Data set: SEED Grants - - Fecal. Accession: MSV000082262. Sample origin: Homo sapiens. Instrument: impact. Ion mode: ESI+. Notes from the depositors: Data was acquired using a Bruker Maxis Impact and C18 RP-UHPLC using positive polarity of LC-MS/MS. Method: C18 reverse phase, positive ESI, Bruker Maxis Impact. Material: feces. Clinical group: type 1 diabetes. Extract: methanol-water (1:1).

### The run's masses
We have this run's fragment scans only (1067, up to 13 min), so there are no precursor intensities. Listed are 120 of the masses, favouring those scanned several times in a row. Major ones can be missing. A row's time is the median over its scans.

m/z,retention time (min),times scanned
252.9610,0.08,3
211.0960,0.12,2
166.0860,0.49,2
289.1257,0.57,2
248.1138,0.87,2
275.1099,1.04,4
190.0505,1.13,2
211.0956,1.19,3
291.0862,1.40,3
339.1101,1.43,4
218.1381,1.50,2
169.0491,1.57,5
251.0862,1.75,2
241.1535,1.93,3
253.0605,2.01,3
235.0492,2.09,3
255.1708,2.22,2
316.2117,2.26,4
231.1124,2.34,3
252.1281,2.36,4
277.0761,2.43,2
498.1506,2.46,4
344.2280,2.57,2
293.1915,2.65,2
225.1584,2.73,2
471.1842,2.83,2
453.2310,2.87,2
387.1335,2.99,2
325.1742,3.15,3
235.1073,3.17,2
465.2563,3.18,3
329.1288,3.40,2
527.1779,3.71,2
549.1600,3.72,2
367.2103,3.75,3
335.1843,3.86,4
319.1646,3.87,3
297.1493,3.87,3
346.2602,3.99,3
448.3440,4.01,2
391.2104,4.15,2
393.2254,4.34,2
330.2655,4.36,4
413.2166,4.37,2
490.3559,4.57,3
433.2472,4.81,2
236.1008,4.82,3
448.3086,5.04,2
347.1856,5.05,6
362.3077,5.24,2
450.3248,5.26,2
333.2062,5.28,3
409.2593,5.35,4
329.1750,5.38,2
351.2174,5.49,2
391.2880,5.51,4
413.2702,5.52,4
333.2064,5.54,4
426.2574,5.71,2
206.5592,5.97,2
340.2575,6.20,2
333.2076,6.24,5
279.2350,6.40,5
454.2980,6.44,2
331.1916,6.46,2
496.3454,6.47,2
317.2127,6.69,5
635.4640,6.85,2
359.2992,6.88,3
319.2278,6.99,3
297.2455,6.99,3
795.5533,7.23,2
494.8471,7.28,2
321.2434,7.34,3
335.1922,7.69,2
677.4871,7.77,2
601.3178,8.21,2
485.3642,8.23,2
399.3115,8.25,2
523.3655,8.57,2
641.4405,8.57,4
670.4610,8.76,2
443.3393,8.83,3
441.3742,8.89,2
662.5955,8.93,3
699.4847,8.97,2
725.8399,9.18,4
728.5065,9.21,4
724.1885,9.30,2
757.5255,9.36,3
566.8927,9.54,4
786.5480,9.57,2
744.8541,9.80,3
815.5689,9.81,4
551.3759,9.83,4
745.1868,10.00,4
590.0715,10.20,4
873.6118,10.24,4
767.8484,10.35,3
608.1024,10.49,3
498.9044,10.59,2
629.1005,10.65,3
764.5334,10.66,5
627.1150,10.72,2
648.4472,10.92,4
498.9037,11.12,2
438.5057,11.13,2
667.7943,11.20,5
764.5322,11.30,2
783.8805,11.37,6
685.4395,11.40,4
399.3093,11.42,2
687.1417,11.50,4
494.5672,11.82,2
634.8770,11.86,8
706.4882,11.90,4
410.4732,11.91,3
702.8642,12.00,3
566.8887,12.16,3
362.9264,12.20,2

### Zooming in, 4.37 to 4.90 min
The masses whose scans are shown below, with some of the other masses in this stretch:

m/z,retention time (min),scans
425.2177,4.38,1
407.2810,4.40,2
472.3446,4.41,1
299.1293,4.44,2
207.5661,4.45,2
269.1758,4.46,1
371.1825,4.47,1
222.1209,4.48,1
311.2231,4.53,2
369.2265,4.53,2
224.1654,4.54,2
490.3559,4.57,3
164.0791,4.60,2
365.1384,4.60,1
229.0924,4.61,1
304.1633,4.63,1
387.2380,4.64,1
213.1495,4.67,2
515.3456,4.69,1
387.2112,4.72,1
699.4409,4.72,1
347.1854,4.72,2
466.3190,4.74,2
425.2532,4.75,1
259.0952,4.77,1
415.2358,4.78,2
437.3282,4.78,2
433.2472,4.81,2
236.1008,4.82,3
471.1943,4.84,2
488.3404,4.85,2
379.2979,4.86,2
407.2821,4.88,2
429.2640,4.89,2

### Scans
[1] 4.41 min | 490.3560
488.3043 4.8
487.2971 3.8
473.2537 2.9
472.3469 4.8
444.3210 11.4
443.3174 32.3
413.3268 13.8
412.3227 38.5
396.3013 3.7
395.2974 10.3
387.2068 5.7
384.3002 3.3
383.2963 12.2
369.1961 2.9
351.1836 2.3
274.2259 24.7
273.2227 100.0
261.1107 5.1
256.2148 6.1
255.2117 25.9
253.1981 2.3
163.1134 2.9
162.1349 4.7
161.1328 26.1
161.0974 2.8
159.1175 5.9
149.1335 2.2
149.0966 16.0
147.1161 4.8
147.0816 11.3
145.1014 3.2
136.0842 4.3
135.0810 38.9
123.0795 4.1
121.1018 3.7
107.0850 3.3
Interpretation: The ion is C29H48NO5+. Confidence 0.97. Likely class: Steroids and steroid derivatives.
Peak formulas, by exact mass: 123.0795 = C8H11O+; 135.0810 = C9H11O+; 147.0816 = C10H11O+; 147.1161 = C11H15+; 149.0966 = C10H13O+; 159.1175 = C12H15+; 161.1328 = C12H17+; 255.2117 = C19H27+; 261.1107 = C15H17O4+; 273.2227 = C19H29O+; 383.2963 = C26H39O2+ loss of C3H9NO3; 395.2974 = C27H39O2+; 412.3227 = C27H42NO2+ loss of C2H6O3; 443.3174 = C28H43O4+ loss of CH5NO; 472.3469 = C29H46NO4+ loss of H2O

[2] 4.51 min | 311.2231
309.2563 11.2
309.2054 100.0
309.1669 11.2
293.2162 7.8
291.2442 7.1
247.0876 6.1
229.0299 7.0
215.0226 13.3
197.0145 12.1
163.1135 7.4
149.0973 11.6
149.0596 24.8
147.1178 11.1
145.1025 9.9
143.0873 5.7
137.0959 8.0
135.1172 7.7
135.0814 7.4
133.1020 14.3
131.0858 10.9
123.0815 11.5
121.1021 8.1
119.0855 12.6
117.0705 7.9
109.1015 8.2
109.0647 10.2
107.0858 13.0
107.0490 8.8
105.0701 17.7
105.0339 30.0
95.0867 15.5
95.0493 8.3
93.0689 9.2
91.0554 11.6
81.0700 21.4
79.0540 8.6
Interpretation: The ion is C18H31O4+. Confidence 0.96.
Peak formulas, by exact mass: 79.0540 = C6H7+; 81.0700 = C6H9+; 91.0554 = C7H7+; 93.0689 = C7H9+; 95.0493 = C6H7O+; 95.0867 = C7H11+; 105.0339 = C7H5O+; 105.0701 = C8H9+; 107.0490 = C7H7O+; 107.0858 = C8H11+; 109.0647 = C7H9O+; 109.1015 = C8H13+; 117.0705 = C9H9+; 119.0855 = C9H11+ loss of C9H20O4; 121.1021 = C9H13+ loss of C9H18O4; 123.0815 = C8H11O+ loss of C10H20O3; 131.0858 = C10H11+; 133.1020 = C10H13+ loss of C8H18O4; 135.0814 = C9H11O+ loss of C9H20O3; 135.1172 = C10H15+ loss of C8H16O4; 137.0959 = C9H13O+ loss of C9H18O3; 143.0873 = C11H11+; 145.1025 = C11H13+; 147.1178 = C11H15+ loss of C7H16O4; 149.0596 = C9H9O2+; 149.0973 = C10H13O+ loss of C8H18O3; 163.1135 = C11H15O+ loss of C7H16O3

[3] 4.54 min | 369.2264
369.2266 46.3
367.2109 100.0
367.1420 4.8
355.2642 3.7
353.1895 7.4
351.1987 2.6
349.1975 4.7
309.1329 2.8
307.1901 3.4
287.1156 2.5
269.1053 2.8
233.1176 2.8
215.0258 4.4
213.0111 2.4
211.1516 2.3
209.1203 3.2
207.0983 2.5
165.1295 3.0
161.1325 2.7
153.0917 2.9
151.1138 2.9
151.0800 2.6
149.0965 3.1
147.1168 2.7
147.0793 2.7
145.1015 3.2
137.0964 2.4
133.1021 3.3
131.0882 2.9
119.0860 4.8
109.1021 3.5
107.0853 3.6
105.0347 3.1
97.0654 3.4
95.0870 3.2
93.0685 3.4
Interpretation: Ion formula probably C18H34NaO6+. This ion alone may not settle the call.

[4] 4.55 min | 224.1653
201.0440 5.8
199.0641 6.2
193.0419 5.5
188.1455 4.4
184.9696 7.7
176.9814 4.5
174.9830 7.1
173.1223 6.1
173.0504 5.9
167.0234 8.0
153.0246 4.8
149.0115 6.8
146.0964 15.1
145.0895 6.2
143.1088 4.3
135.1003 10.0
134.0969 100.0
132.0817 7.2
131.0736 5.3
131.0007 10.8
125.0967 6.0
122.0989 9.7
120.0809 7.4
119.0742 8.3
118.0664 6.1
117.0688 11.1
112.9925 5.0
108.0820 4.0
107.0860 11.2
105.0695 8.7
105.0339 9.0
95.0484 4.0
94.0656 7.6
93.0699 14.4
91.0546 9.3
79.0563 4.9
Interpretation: Ion formula probably C13H22NO2+. A better scan would help confirm this. Confidence 0.79.
Peak formulas, by exact mass: 79.0563 = C6H7+ loss of C7H15NO2; 91.0546 = C7H7+ loss of C6H15NO2; 93.0699 = C7H9+ loss of C6H13NO2; 94.0656 = C6H8N+ loss of C7H14O2; 95.0484 = C6H7O+ loss of C7H15NO; 105.0339 = C7H5O+; 105.0695 = C8H9+ loss of C5H13NO2; 107.0860 = C8H11+ loss of C5H11NO2; 108.0820 = C7H10N+ loss of C6H12O2; 117.0688 = C9H9+; 118.0664 = C8H8N+; 120.0809 = C8H10N+ loss of C5H12O2; 125.0967 = C8H13O+ loss of C5H9NO; 134.0969 = C9H12N+ loss of C4H10O2; 143.1088 = C8H15O2+ loss of C5H7N; 146.0964 = C10H12N+; 188.1455 = C13H18N+ loss of 2 H2O

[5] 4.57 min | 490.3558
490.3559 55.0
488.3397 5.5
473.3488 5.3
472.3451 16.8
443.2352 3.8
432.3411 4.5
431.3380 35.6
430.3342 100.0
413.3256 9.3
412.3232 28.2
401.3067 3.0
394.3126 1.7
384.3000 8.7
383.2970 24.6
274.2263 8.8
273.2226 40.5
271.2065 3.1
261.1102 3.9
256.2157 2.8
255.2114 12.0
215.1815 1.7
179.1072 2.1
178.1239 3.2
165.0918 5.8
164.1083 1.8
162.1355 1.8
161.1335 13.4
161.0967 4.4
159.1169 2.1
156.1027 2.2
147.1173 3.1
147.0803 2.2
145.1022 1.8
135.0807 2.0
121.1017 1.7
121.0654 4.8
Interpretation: The ion is C29H48NO5+. Confidence 1.00. Likely class: Steroids and steroid derivatives.
Peak formulas, by exact mass: 121.0654 = C8H9O+; 161.0967 = C11H13O+; 161.1335 = C12H17+; 165.0918 = C10H13O2+; 255.2114 = C19H27+; 273.2226 = C19H29O+; 383.2970 = C26H39O2+ loss of C3H9NO3; 412.3232 = C27H42NO2+ loss of C2H6O3; 430.3342 = C27H44NO3+ loss of C2H4O2; 472.3451 = C29H46NO4+ loss of H2O; 490.3559 = C29H48NO5+ (precursor)

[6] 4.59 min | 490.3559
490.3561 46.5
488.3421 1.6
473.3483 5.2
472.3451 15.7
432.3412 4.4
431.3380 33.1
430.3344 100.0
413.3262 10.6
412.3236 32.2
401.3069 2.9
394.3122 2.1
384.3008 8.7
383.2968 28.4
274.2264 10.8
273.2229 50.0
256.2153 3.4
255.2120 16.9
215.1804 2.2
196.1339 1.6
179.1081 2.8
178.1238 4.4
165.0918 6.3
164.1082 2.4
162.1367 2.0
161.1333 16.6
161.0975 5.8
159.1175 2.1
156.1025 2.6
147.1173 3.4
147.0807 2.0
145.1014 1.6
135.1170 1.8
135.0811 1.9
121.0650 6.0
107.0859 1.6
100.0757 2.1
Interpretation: Ion C29H48NO5+, likely [M+H]+ of C29H47NO5; structure open. Confidence 0.94. Likely class: Steroids and steroid derivatives.
Peak formulas, by exact mass: 121.0650 = C8H9O+; 161.0975 = C11H13O+; 161.1333 = C12H17+; 165.0918 = C10H13O2+; 178.1238 = C11H16NO+; 255.2120 = C19H27+; 273.2229 = C19H29O+; 383.2968 = C26H39O2+ loss of C3H9NO3; 412.3236 = C27H42NO2+ loss of C2H6O3; 430.3344 = C27H44NO3+ loss of C2H4O2; 472.3451 = C29H46NO4+ loss of H2O; 490.3561 = C29H48NO5+ (precursor)
Candidates for C29H47NO5 [M+H]+, with the chance of each: 15% CC(=O)OC1CC(CO)CNC12OC1CC3C4CCC5CC(O)CCC5(C)C4CCC3(C)C1C2C (in silico); 3% CC(=O)OC1CCC2(C)C(CCC3C2CCC2(C)C3CC3OC4(NCC(CO)CC4O)C(C)C32)C1 (in silico); 82% other

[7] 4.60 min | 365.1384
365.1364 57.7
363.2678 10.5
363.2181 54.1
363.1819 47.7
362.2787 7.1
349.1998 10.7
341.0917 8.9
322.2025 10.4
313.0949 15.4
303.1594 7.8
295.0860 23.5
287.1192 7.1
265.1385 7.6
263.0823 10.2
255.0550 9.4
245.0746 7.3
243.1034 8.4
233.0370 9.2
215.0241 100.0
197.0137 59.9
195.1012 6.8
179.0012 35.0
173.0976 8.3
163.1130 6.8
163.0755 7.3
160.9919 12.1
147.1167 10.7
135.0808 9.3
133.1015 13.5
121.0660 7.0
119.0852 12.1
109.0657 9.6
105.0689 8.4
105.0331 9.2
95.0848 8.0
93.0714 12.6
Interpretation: By mass alone: 93.0714 C7H9+.

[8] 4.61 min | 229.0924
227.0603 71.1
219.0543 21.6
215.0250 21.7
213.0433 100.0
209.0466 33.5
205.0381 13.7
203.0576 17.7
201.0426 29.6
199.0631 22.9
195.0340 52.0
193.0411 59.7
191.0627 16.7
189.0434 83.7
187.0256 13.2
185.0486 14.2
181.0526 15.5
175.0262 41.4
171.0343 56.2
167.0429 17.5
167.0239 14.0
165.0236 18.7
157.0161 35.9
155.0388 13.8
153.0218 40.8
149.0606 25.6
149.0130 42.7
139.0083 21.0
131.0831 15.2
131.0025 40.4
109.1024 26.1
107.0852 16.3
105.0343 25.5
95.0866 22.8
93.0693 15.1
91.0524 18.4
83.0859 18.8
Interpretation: By mass alone: 109.1024 C8H13+, 95.0866 C7H11+, 83.0859 C6H11+.

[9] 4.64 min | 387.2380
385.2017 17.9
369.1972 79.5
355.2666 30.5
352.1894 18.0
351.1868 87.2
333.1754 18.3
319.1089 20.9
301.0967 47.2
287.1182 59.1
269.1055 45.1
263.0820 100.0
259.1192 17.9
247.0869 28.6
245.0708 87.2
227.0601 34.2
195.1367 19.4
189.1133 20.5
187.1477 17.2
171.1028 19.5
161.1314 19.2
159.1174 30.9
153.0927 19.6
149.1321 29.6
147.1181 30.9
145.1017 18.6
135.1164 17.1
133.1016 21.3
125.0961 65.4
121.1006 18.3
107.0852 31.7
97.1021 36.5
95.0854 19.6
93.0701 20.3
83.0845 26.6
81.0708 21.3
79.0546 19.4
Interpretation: Ion formula probably C20H35O7+. A better scan would help confirm this.

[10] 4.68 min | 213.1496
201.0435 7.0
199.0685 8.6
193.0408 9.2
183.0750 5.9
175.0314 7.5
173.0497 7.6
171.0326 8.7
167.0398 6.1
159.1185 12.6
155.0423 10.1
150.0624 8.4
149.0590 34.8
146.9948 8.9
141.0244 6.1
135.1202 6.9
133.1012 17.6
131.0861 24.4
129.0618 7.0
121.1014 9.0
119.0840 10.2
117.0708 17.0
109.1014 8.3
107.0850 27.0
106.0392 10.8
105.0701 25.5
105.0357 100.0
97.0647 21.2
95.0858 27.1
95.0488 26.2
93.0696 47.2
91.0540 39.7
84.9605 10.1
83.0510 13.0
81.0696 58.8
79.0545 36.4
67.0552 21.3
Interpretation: The ion is C12H21O3+. A better scan would help confirm this. Confidence 0.97.
Peak formulas, by exact mass: 67.0552 = C5H7+ loss of C7H14O3; 79.0545 = C6H7+ loss of C6H14O3; 81.0696 = C6H9+ loss of C6H12O3; 83.0510 = C5H7O+ loss of C7H14O2; 91.0540 = C7H7+; 93.0696 = C7H9+ loss of C5H12O3; 95.0488 = C6H7O+ loss of C6H14O2; 95.0858 = C7H11+ loss of C5H10O3; 97.0647 = C6H9O+ loss of C6H12O2; 105.0357 = C7H5O+; 105.0701 = C8H9+; 107.0850 = C8H11+ loss of C4H10O3; 109.1014 = C8H13+ loss of C4H8O3; 117.0708 = C9H9+; 119.0840 = C9H11+; 121.1014 = C9H13+ loss of C3H8O3; 131.0861 = C10H11+; 133.1012 = C10H13+; 159.1185 = C12H15+ loss of 3 H2O

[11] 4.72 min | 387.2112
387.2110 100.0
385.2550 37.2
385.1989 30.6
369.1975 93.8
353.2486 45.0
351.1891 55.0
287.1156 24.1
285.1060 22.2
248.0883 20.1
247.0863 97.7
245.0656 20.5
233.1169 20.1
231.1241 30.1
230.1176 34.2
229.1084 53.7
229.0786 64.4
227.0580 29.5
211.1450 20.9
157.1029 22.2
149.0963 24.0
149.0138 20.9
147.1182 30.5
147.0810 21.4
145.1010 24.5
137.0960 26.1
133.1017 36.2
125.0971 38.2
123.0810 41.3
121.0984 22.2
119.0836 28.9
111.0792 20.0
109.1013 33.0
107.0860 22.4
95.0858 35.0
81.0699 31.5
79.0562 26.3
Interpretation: Tentative formulas, best first: C22H28FN2O3+, score 0.78; C25H27N2O2+, score 0.20. If right, neutral C22H27FN2O3, [M+H]+. Under C22H28FN2O3+: fragments: 369.1975 C22H26FN2O2+, 351.1891 C22H24FN2O+, 285.1060 C16H14FN2O2+, 247.0863 C13H12FN2O2+, 233.1169 C14H17O3+, 229.0786 C13H10FN2O+, 125.0971 C8H13O+, 121.0984 C4H13N2O2+, 119.0836 C4H11N2O2+, 111.0792 C7H11O+, 109.1013 C8H13+, 95.0858 C7H11+, 81.0699 C6H9+. Mass differences fit H2O to 369.1975, 2 H2O to 351.1891.

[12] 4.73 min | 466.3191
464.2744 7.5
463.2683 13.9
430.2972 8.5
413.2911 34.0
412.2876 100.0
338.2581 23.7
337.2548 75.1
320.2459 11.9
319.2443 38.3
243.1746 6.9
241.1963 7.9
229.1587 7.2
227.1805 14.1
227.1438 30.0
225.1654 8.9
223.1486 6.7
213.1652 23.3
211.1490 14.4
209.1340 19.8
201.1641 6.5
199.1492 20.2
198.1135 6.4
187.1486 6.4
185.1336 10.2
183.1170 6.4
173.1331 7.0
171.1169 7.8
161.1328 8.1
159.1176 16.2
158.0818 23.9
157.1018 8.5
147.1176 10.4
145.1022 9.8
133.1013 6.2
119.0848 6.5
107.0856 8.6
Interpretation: Neutral formula C26H43NO6 ([M+H]+); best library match glycocholic acid, SMILES C1(C(C)CCC(=O)NCC(=O)O)CCC2C3C(O)CC4CC(O)CCC4(C)C3CC(O)C12C. Belongs to Steroids and steroid derivatives.
Peak formulas, by exact mass: 107.0856 = C8H11+; 119.0848 = C9H11+; 133.1013 = C10H13+; 145.1022 = C11H13+; 147.1176 = C11H15+; 157.1018 = C12H13+; 158.0818 = C7H12NO3+ from *C(C)CCC(=O)NCC(=O)O; 159.1176 = C12H15+; 161.1328 = C12H17+; 171.1169 = C13H15+; 173.1331 = C13H17+; 183.1170 = C14H15+; 185.1336 = C14H17+; 187.1486 = C14H19+; 199.1492 = C15H19+; 209.1340 = C16H17+; 211.1490 = C16H19+; 213.1652 = C16H21+; 223.1486 = C17H19+; 225.1654 = C17H21+; 227.1438 = C16H19O+; 227.1805 = C17H23+; 241.1963 = C18H25+; 319.2443 = C24H31+; 337.2548 = C24H33O+; 412.2876 = C26H38NO3+ loss of 3 H2O; 430.2972 = C26H40NO4+ loss of 2 H2O

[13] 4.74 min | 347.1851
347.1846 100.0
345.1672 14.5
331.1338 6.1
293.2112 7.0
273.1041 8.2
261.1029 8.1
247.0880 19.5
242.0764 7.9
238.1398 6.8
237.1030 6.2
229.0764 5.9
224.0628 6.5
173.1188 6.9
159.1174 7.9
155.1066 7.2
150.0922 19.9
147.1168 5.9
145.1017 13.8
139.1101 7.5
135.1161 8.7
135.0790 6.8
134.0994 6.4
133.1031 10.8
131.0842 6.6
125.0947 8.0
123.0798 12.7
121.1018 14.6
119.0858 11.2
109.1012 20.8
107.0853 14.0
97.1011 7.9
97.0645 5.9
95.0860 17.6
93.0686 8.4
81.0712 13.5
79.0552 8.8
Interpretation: By mass alone: 97.1011 C7H13+, 81.0712 C6H9+, 79.0552 C6H7+.

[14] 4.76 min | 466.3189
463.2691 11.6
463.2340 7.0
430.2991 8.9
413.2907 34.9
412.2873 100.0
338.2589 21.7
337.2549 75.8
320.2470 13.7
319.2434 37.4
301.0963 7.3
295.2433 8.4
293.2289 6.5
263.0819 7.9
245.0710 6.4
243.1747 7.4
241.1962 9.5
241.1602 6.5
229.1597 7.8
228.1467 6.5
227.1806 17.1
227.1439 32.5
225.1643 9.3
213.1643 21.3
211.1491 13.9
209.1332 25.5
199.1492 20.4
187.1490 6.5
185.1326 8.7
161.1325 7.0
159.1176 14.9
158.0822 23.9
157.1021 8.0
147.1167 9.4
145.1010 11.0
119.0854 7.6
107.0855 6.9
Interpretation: [M+H]+ of C26H43NO6. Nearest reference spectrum glycocholic acid, C1CC2C3C(O)CC4CC(O)CCC4(C)C3CC(O)C2(C)C1C(C)CCC(=O)NCC(=O)O; the fit is partial, so an isomer is as likely. (Steroids and steroid derivatives).
Peak formulas, by exact mass: 107.0855 = C8H11+; 119.0854 = C9H11+; 145.1010 = C11H13+; 147.1167 = C11H15+; 157.1021 = C12H13+; 158.0822 = C7H12NO3+; 159.1176 = C12H15+; 161.1325 = C12H17+; 185.1326 = C14H17+; 187.1490 = C14H19+; 199.1492 = C15H19+; 209.1332 = C16H17+; 211.1491 = C16H19+; 213.1643 = C16H21+; 225.1643 = C17H21+; 227.1439 = C16H19O+; 227.1806 = C17H23+; 229.1597 = C16H21O+; 241.1602 = C17H21O+; 241.1962 = C18H25+; 243.1747 = C17H23O+; 319.2434 = C24H31+; 337.2549 = C24H33O+; 412.2873 = C26H38NO3+ loss of 3 H2O

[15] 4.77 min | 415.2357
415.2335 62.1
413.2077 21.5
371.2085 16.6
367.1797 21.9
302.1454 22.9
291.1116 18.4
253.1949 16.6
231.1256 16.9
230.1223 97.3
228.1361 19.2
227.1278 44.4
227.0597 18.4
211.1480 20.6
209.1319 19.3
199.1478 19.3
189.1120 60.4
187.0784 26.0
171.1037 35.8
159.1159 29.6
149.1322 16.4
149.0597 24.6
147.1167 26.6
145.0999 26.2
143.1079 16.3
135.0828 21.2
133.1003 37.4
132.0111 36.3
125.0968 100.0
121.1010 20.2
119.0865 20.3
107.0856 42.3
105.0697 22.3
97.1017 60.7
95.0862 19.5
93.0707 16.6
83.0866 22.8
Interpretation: The ion is C21H35O8+. A better scan would help confirm this. Confidence 0.91.
Peak formulas, by exact mass: 83.0866 = C6H11+; 93.0707 = C7H9+; 95.0862 = C7H11+; 97.1017 = C7H13+; 105.0697 = C8H9+; 107.0856 = C8H11+; 119.0865 = C9H11+; 121.1010 = C9H13+; 125.0968 = C8H13O+; 133.1003 = C10H13+; 135.0828 = C9H11O+; 143.1079 = C8H15O2+; 145.0999 = C11H13+; 147.1167 = C11H15+; 149.0597 = C9H9O2+; 149.1322 = C11H17+; 159.1159 = C12H15+; 171.1037 = C9H15O3+; 189.1120 = C9H17O4+; 199.1478 = C15H19+; 209.1319 = C16H17+; 211.1480 = C16H19+; 227.1278 = C12H19O4+ loss of C9H16O4; 253.1949 = C19H25+; 291.1116 = C12H19O8+ loss of C9H16; 367.1797 = C19H27O7+; 371.2085 = C19H31O7+ loss of C2H4O; 415.2335 = C21H35O8+ (precursor)

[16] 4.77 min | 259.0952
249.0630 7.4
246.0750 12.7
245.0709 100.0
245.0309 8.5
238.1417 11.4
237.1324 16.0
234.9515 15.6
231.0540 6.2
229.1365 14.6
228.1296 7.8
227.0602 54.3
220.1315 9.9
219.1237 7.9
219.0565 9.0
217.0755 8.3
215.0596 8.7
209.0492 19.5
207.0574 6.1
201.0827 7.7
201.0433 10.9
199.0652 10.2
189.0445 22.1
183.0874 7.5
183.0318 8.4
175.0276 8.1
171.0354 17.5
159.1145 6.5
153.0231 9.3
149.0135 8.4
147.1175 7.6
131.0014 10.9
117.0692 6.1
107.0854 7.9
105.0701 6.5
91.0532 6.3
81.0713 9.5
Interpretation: Reads as metal adduct ion. Confidence 0.61.

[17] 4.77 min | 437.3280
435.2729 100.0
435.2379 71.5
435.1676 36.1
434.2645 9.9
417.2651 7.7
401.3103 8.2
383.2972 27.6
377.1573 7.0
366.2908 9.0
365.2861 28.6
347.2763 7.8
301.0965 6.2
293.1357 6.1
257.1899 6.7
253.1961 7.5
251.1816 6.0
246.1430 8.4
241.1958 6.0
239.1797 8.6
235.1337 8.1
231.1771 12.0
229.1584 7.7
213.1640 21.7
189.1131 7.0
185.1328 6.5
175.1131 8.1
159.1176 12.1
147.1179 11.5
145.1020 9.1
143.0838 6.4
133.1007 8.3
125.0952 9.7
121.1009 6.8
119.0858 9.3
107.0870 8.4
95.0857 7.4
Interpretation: Ion formula probably C26H45O5+. Some main peaks are unassigned, so the spectrum may be mixed.

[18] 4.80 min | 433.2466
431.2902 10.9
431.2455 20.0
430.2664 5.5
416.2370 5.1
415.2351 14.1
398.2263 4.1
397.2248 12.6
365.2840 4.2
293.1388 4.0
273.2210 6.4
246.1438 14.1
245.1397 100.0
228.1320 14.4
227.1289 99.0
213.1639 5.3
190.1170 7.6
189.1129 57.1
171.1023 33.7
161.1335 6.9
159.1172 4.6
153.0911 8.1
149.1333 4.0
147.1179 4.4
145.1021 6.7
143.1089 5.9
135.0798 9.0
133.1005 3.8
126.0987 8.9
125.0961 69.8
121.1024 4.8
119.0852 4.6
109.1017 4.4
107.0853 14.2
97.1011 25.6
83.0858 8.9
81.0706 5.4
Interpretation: Ion formula probably C21H37O9+.
Peak formulas, by exact mass: 81.0706 = C6H9+; 83.0858 = C6H11+; 97.1011 = C7H13+; 107.0853 = C8H11+; 109.1017 = C8H13+; 119.0852 = C9H11+; 121.1024 = C9H13+; 125.0961 = C8H13O+; 135.0798 = C9H11O+; 143.1089 = C8H15O2+; 145.1021 = C11H13+; 147.1179 = C11H15+; 149.1333 = C11H17+; 153.0911 = C9H13O2+; 159.1172 = C12H15+; 161.1335 = C12H17+; 171.1023 = C9H15O3+; 189.1129 = C9H17O4+; 213.1639 = C16H21+; 227.1289 = C12H19O4+; 245.1397 = C12H21O5+ loss of C9H16O4; 273.2210 = C19H29O+; 397.2248 = C21H33O7+ loss of 2 H2O; 415.2351 = C21H35O8+ loss of H2O

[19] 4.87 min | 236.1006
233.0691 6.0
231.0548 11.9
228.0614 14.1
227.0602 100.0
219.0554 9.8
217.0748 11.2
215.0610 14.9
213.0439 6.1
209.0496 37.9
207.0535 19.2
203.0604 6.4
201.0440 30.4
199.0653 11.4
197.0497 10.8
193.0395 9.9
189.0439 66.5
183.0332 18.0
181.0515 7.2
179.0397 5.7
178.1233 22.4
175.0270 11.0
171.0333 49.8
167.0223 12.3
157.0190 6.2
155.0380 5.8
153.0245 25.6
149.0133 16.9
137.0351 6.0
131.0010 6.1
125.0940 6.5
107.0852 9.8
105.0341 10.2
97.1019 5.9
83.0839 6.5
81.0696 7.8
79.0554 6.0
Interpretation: By mass alone: 79.0554 C6H7+.

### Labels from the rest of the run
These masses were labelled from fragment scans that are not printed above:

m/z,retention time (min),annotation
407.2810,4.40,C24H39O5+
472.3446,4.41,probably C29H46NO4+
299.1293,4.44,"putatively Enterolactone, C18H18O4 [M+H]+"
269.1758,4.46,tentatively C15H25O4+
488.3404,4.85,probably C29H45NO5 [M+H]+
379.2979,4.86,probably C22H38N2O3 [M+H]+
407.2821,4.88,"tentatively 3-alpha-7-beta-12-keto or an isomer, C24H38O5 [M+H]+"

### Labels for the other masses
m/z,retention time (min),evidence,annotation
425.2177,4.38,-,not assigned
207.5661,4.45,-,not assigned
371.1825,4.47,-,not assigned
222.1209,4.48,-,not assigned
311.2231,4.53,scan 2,C18H31O4+
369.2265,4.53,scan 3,tentatively C18H34NaO6+
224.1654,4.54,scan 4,tentatively C13H22NO2+
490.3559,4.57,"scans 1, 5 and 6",probably C29H47NO5 [M+H]+
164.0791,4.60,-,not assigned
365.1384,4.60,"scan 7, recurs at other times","not assigned (perhaps background, or a peak's tail)"
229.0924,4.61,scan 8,not assigned
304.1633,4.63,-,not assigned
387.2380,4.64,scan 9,tentatively C20H35O7+
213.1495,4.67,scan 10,probably C12H21O3+
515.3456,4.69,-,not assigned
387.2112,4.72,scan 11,not assigned
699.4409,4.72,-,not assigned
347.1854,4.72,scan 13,not assigned
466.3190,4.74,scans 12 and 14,"putatively glycocholic acid, C26H43NO6 [M+H]+"
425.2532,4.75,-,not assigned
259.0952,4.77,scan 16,probably a metal adduct ion
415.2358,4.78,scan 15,probably C21H35O8+
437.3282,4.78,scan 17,tentatively C26H45O5+ (the spectrum may be mixed)
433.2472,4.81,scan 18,tentatively C21H37O9+
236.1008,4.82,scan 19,not assigned
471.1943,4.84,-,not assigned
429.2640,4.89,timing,probably [M+Na]+ of the molecule that gives 407.2821 (tentatively 3-alpha-7-beta-12-keto or an isomer)

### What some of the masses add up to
- At 4.88 min, 2 masses probably come from one molecule, tentatively 3-alpha-7-beta-12-keto or an isomer (C24H38O5): 407.2821 [M+H]+ and 429.2640 [M+Na]+.